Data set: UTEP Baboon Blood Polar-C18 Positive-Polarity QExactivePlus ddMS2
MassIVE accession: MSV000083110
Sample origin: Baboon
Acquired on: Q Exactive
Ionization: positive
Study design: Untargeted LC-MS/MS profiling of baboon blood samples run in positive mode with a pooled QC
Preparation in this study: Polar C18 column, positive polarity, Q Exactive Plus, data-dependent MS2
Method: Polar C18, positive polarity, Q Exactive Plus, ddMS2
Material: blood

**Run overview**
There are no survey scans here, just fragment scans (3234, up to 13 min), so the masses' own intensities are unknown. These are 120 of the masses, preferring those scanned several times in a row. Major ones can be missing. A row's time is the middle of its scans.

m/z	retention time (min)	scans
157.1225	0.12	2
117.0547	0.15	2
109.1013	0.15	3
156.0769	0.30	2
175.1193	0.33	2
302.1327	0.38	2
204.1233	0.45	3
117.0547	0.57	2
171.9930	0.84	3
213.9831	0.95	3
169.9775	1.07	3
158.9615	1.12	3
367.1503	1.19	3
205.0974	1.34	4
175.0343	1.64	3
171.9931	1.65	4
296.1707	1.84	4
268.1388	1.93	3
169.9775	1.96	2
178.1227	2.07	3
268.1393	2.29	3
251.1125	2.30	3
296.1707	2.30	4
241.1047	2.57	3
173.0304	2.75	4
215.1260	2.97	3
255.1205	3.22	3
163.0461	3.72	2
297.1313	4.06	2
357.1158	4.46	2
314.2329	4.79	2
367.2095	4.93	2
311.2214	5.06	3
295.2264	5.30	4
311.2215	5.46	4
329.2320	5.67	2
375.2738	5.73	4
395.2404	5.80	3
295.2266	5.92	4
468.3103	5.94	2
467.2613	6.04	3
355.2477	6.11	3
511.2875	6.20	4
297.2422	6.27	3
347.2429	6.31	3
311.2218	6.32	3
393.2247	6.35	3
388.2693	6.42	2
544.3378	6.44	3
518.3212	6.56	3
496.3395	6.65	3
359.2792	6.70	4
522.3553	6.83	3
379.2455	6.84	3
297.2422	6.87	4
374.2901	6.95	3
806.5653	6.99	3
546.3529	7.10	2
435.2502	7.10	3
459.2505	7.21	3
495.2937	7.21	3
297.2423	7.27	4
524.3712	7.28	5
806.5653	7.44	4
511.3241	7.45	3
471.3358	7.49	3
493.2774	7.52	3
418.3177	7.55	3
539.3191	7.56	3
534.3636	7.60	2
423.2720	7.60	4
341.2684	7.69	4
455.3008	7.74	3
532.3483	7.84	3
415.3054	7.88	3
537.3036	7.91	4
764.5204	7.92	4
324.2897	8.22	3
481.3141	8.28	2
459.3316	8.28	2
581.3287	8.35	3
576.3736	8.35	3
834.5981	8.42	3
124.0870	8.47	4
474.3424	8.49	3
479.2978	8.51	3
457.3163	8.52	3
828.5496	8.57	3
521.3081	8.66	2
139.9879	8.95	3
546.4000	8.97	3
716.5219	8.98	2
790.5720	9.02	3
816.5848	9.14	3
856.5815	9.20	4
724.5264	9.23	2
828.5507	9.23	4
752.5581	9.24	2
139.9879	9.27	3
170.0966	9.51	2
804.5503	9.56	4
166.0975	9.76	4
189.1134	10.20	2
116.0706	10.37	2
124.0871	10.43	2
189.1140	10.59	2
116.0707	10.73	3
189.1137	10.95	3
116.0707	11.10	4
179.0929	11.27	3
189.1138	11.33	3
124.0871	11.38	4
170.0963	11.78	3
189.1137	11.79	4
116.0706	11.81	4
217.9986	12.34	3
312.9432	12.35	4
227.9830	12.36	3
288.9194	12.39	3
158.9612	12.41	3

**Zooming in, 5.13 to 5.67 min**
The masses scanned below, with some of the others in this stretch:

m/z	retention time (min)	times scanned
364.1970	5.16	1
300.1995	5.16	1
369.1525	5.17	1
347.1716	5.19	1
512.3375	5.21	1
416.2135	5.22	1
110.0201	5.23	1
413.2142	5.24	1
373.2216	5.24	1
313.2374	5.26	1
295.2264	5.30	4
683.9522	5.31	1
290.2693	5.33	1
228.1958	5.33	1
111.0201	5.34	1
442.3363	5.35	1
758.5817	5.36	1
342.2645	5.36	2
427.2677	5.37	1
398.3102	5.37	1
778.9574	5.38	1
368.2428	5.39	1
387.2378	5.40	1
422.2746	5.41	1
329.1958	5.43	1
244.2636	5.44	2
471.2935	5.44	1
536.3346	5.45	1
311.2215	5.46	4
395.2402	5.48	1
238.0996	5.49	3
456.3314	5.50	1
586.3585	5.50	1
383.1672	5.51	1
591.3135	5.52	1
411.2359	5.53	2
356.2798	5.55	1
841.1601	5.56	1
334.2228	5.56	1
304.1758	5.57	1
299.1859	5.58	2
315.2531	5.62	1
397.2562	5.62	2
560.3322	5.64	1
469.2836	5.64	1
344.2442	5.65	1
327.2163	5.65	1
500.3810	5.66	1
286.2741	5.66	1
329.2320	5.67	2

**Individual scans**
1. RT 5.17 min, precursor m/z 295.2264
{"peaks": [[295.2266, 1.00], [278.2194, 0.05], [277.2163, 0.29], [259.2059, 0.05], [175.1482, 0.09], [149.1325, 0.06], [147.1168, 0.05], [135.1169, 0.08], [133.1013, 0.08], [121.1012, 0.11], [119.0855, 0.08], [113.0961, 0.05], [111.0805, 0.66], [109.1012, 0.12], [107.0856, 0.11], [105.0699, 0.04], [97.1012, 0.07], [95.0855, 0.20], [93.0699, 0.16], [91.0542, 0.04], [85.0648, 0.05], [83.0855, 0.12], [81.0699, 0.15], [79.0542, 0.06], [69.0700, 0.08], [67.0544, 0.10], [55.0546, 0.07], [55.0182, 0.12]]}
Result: The ion is C18H31O3+. Confidence 1.00.

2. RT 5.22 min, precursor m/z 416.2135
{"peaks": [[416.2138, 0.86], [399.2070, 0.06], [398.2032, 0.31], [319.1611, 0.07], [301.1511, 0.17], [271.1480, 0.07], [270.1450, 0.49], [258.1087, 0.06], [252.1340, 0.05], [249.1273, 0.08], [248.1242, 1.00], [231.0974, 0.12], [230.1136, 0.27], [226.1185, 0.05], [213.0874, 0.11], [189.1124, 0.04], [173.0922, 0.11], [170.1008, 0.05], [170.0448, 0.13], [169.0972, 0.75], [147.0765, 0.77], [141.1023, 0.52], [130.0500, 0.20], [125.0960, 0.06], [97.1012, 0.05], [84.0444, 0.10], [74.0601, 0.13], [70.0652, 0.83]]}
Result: Ion C17H30N5O7+, likely [M+H]+ of C17H29N5O7; structure open. Confidence 0.98. Likely class: Polypeptides.
Ranked candidates for C17H29N5O7 [M+H]+: 0.19 CC(NC(=O)C1CCCN1)C(=O)NC(C(=O)NC(CCC(N)=O)C(=O)O)C(C)O (in silico); 0.81 other

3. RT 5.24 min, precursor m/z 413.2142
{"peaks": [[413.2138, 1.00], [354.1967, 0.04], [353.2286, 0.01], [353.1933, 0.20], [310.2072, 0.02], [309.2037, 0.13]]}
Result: The ion is C19H34NaO8+. Confidence 0.90.

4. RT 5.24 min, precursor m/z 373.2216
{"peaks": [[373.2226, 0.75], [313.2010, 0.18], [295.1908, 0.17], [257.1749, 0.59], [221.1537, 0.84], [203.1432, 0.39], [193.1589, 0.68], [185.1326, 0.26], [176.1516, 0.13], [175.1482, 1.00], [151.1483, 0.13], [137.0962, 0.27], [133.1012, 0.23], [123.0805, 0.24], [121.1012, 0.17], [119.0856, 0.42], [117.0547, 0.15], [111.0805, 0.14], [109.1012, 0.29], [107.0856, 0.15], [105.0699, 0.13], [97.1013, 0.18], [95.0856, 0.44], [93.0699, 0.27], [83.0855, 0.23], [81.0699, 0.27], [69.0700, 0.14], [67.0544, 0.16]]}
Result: Ion C19H33O7+, likely [M+H]+ of C19H32O7; structure open. Confidence 0.82.

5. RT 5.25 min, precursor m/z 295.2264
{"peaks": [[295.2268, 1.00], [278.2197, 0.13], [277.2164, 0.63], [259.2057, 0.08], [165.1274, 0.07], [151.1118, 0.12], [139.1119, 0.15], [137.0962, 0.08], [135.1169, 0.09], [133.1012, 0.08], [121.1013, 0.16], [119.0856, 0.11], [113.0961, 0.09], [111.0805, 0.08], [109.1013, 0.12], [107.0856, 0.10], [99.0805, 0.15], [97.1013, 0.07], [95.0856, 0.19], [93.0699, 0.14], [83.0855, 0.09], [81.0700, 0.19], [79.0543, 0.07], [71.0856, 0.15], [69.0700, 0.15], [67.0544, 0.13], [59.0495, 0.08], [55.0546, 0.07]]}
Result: The ion is C18H31O3+. Confidence 1.00.

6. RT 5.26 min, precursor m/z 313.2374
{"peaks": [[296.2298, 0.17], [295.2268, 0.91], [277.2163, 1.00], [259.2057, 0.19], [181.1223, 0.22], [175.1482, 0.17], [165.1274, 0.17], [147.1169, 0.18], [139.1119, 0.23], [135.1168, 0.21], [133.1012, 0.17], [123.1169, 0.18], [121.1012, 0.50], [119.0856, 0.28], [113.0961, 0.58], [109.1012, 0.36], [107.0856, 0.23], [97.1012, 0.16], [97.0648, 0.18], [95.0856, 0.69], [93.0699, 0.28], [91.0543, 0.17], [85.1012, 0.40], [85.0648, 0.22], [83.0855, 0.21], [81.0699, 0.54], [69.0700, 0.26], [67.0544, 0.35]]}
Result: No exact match. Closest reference: FA 18:2;O3 ([M+H-H2O]+ 311.2217), shifted by +2.0157 (+H2). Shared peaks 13, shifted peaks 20. That gives C18H33O4+. Most simply two more hydrogens (a reduced form), position undetermined. The link is tentative.

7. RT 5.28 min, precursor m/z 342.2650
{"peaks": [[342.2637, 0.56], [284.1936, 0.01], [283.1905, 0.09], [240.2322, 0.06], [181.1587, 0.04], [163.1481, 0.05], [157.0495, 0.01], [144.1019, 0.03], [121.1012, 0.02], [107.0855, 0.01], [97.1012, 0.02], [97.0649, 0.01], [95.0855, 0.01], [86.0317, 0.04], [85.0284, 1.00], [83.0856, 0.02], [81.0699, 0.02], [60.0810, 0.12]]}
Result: Fragments are those of a acylcarnitine. Mass fits CAR 12:1, C19H35NO4, as [M+H]+.

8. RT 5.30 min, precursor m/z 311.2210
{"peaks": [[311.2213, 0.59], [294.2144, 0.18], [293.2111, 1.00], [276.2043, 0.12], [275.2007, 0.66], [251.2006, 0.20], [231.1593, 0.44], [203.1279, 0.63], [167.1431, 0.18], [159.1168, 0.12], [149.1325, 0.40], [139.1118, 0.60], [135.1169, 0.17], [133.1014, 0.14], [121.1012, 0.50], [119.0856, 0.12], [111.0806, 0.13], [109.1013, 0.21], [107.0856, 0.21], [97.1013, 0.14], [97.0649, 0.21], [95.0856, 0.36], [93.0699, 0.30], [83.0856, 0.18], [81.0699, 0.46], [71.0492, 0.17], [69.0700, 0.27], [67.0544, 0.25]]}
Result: The ion is C18H31O4+. Confidence 0.99.

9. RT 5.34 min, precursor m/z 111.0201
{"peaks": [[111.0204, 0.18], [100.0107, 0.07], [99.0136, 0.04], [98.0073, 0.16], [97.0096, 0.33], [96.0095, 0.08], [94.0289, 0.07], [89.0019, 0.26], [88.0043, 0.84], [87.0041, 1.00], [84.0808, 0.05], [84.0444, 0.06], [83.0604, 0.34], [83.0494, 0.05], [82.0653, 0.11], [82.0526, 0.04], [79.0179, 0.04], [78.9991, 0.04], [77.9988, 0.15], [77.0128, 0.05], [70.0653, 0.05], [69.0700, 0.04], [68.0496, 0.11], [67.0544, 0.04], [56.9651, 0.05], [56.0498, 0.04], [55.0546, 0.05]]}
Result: Formula: undetermined. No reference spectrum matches.

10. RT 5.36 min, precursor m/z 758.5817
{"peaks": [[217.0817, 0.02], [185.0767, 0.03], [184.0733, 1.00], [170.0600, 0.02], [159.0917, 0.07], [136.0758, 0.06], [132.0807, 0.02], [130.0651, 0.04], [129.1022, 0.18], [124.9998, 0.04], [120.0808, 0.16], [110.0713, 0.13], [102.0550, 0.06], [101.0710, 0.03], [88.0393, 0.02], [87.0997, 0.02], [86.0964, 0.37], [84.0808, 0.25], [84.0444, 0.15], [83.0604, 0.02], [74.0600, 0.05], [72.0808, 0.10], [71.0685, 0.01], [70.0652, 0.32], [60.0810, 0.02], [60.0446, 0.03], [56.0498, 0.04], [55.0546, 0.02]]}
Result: By mass alone: 129.1022 C6H13N2O+, 120.0808 C8H10N+, 86.0964 C5H12N+, 84.0808 C5H10N+, 70.0652 C4H8N+. Possible markers: 120.0808 (phenylalanine immonium), 84.0808 (lysine or pipecolate immonium), 70.0652 (proline immonium). Formula: undetermined. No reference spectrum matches.

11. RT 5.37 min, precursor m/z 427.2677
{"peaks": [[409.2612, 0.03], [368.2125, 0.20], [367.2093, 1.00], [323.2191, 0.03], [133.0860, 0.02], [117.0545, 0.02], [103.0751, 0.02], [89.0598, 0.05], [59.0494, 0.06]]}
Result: By mass alone: 89.0598 C4H9O2+, 59.0494 C3H7O+. Ranked ion formulas (unconfirmed): C21H40NaO7+, score 0.14. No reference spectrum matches.

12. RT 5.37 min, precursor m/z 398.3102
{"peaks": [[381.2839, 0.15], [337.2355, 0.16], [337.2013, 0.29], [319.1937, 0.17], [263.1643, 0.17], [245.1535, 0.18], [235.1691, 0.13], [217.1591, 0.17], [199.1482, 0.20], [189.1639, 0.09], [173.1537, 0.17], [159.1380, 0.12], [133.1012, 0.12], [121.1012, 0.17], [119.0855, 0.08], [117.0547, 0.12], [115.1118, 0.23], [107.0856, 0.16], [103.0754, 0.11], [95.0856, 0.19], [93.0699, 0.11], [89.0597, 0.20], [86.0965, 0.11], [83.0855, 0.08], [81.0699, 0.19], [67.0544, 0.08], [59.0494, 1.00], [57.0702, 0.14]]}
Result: Losses from the precursor: NH3 to 381.2839. Ion C19H44NO7+, likely [M+NH4]+ of C19H40O7; structure open. A better scan would help confirm this. Confidence 0.85.

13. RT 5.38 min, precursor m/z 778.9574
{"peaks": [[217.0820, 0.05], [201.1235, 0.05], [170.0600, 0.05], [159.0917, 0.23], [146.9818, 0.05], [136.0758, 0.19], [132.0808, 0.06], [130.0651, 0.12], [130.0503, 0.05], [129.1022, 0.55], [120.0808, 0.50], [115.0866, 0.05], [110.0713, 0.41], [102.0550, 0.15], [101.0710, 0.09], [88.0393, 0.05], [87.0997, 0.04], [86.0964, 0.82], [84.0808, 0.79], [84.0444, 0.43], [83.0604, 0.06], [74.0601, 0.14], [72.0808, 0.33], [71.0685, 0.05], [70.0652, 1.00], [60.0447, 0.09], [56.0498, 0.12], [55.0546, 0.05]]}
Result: By mass alone: 129.1022 C6H13N2O+, 120.0808 C8H10N+, 86.0964 C5H12N+, 84.0808 C5H10N+, 70.0652 C4H8N+. Possible markers: 120.0808 (phenylalanine immonium), 84.0808 (lysine or pipecolate immonium), 70.0652 (proline immonium). Formula: undetermined. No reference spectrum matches.

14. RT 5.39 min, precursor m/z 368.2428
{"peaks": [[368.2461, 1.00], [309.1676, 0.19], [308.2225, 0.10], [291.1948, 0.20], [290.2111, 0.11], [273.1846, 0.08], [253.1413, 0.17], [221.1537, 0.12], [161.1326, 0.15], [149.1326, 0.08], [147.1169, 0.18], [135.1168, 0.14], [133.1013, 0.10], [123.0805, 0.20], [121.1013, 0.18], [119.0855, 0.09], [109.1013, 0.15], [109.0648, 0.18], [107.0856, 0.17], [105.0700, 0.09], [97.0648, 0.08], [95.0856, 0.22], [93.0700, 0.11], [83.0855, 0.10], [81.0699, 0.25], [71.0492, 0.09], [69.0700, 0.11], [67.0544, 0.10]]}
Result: Losses from the precursor: C2H4O2 to 308.2225. By mass alone: 123.0805 C8H11O+, 121.1013 C9H13+, 109.0648 C7H9O+, 95.0856 C7H11+, 81.0699 C6H9+. Ranked ion formulas (unconfirmed): C20H34NO5+, score 0.74. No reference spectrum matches.

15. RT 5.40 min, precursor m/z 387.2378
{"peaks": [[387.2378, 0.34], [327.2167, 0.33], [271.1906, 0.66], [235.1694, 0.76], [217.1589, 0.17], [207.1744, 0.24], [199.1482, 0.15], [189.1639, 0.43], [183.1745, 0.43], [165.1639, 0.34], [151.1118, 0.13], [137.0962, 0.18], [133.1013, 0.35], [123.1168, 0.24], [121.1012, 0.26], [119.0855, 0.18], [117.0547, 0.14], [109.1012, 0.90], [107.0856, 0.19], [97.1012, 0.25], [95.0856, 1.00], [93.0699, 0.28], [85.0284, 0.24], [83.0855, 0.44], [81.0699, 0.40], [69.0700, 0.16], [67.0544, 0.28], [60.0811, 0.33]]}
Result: Losses from the precursor: C2H4O2 to 327.2167, C6H12O6 to 207.1744. Ion C20H35O7+, likely [M+H]+ of C20H34O7; structure open. Confidence 0.82.

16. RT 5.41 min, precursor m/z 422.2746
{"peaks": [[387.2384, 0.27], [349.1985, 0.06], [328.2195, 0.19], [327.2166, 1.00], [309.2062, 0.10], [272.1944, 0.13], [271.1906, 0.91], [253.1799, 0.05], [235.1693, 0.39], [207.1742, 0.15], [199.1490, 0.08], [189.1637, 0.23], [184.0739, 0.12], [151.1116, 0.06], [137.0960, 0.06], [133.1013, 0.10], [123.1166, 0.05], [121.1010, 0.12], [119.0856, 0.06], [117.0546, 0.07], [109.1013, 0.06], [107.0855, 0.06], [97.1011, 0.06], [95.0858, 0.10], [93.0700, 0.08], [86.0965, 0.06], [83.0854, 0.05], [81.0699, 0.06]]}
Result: Losses from the precursor: H2O + NH3 to 387.2384. By mass alone: 133.1013 C10H13+, 121.1010 C9H13+, 117.0546 C5H9O3+, 95.0858 C7H11+, 93.0700 C7H9+. Ranked ion formulas (unconfirmed): C20H40NO8+, score 0.40. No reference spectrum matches.

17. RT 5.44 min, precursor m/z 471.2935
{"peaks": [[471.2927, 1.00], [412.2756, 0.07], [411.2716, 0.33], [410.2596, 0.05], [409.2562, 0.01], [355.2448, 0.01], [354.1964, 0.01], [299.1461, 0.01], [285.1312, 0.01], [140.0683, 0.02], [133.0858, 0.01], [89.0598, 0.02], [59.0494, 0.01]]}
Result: Losses from the precursor: C2H4O2 to 411.2716. By mass alone: 89.0598 C4H9O2+. Formula: undetermined. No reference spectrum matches.

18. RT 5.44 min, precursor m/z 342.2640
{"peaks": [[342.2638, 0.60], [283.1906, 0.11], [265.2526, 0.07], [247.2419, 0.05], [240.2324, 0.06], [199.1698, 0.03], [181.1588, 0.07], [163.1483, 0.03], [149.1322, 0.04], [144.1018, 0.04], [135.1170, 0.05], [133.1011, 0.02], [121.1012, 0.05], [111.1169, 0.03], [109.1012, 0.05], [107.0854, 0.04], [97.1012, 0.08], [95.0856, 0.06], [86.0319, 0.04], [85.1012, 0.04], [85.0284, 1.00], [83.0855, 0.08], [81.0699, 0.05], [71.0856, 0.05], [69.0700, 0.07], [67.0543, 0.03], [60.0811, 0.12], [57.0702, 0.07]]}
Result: Level 3: CAR 12:1 | C19H35NO4 | [M+H]+.

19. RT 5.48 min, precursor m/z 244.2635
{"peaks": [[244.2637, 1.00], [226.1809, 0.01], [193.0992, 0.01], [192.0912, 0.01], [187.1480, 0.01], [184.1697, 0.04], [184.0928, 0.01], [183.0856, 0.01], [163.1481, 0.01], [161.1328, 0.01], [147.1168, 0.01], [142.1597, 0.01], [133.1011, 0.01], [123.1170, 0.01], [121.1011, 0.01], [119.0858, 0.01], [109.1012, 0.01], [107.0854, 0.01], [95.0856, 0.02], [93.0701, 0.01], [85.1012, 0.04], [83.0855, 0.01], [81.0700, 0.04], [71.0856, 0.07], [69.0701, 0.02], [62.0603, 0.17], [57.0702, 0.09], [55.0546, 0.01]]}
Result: Ion C15H34NO+, likely [M+H]+ of C15H33NO; structure open. Confidence 0.89.
Ranked candidates for C15H33NO [M+H]+: 0.14 2-(tridecan-2-ylamino)ethanol, CCCCCCCCCCCC(C)NCCO; 0.86 other

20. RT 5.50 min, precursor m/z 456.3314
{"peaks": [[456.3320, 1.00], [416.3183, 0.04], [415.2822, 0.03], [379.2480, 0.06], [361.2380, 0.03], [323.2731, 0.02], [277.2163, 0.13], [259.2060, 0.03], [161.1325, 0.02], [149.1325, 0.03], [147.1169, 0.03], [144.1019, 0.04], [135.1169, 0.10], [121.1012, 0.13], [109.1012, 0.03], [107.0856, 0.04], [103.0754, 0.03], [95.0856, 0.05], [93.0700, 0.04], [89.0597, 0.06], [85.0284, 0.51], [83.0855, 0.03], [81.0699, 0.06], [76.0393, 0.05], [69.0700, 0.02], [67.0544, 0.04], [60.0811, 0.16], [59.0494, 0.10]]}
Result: [M+H]+ of CAR 18:2;O2, C25H45NO6 (rule-based lipid annotation).

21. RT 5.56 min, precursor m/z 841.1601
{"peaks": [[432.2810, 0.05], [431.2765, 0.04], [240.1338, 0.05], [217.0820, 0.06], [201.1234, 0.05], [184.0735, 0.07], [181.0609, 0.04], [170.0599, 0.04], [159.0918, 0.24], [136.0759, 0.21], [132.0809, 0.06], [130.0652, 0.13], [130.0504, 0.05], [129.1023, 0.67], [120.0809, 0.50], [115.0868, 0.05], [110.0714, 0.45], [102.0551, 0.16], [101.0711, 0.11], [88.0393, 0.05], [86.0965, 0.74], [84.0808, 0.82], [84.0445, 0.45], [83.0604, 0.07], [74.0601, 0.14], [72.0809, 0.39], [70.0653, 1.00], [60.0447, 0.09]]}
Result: By mass alone: 129.1023 C6H13N2O+, 120.0809 C8H10N+, 86.0965 C5H12N+, 84.0808 C5H10N+, 70.0653 C4H8N+. Possible markers: 120.0809 (phenylalanine immonium), 84.0808 (lysine or pipecolate immonium), 70.0653 (proline immonium). Formula: undetermined. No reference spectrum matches.

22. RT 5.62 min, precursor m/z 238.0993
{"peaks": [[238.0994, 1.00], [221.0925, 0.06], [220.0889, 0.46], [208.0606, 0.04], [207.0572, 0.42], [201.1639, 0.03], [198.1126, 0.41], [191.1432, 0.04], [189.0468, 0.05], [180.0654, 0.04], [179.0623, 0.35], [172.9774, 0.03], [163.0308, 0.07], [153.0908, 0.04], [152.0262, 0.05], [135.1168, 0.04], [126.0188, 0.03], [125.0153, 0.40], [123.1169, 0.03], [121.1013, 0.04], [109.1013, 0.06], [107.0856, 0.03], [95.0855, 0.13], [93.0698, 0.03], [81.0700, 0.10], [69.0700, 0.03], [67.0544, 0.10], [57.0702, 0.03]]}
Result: Losses from the precursor: H2O to 220.0889, CH5N to 207.0572. [M+H]+ of C13H16ClNO, probably Ketamine, CNC1(c2ccccc2Cl)CCCCC1=O. Confidence 0.82. Likely class: Benzene and substituted derivatives.
Ranked candidates for C13H16ClNO [M+H]+: 0.82 Ketamine, CNC1(c2ccccc2Cl)CCCCC1=O; 0.05 1-(2-Chloro-N-methylbenzimidoyl)cyclopentanol, CN=C(c1ccccc1Cl)C1(O)CCCC1; 0.04 1-(2-chlorophenyl)-2-methyliminocyclohexan-1-ol, CN=C1CCCCC1(O)c1ccccc1Cl; 0.09 other

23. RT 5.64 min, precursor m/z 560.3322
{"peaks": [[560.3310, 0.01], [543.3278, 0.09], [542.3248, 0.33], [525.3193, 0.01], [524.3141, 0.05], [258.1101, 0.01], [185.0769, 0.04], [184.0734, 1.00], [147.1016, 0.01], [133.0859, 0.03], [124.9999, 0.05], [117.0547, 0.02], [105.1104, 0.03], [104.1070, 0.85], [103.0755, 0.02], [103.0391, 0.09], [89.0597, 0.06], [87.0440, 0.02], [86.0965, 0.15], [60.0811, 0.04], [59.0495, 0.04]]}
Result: Ion C28H51NO8P+, likely [M+H]+ of C28H50NO8P; structure open. Confidence 0.96. Likely class: Glycerophospholipids.

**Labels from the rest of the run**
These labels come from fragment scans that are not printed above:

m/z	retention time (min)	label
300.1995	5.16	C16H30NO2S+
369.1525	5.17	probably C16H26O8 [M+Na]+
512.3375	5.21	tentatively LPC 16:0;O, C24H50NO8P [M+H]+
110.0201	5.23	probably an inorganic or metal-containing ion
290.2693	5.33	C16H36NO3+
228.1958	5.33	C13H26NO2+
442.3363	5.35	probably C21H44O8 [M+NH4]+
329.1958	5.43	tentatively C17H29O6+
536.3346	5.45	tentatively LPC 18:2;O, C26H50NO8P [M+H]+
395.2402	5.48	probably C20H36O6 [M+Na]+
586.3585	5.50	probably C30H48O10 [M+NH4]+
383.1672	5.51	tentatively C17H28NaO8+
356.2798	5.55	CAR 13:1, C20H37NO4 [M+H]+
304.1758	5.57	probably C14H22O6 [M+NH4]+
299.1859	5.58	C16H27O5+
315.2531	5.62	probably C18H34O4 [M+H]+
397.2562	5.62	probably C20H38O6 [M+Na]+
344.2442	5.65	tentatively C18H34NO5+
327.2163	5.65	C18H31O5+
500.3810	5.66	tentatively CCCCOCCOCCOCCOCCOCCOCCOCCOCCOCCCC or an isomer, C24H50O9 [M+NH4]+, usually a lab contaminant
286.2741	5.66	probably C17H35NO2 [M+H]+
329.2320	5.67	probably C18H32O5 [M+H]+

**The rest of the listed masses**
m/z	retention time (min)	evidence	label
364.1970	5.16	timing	probably [M+NH4]+ of the molecule that gives 369.1525 (C16H26O8)
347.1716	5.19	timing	probably [M+H]+ of the molecule that gives 369.1525 (C16H26O8)
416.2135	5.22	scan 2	probably C17H29N5O7 [M+H]+
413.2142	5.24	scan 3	C19H34NaO8+
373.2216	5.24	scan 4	probably C19H32O7 [M+H]+
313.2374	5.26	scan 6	C18H33O4+
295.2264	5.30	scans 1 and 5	C18H31O3+
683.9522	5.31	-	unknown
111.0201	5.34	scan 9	unknown
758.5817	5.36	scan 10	unknown
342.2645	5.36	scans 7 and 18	CAR 12:1, C19H35NO4 [M+H]+
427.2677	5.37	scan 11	unknown
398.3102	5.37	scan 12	probably C19H40O7 [M+NH4]+
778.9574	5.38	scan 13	unknown
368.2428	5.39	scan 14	unknown
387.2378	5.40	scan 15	probably C20H34O7 [M+H]+
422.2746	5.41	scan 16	unknown
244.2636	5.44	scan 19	probably C15H33NO [M+H]+
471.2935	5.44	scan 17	unknown
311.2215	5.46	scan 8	C18H31O4+
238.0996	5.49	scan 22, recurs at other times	likely Ketamine, C13H16ClNO [M+H]+ (perhaps background, or a peak's tail)
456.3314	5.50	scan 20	CAR 18:2;O2, C25H45NO6 [M+H]+
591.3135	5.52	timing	probably [M+Na]+ of the molecule that gives 586.3585 (C30H48O10)
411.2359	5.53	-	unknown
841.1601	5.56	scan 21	unknown
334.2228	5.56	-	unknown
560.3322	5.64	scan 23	probably C28H50NO8P [M+H]+
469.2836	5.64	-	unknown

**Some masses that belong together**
- At 5.17 min, 3 masses probably come from one molecule, C16H26O8: 369.1525 [M+Na]+, 347.1716 [M+H]+ and 364.1970 [M+NH4]+.
- At 5.50 min, 2 masses probably come from one molecule, C30H48O10: 586.3585 [M+NH4]+ and 591.3135 [M+Na]+.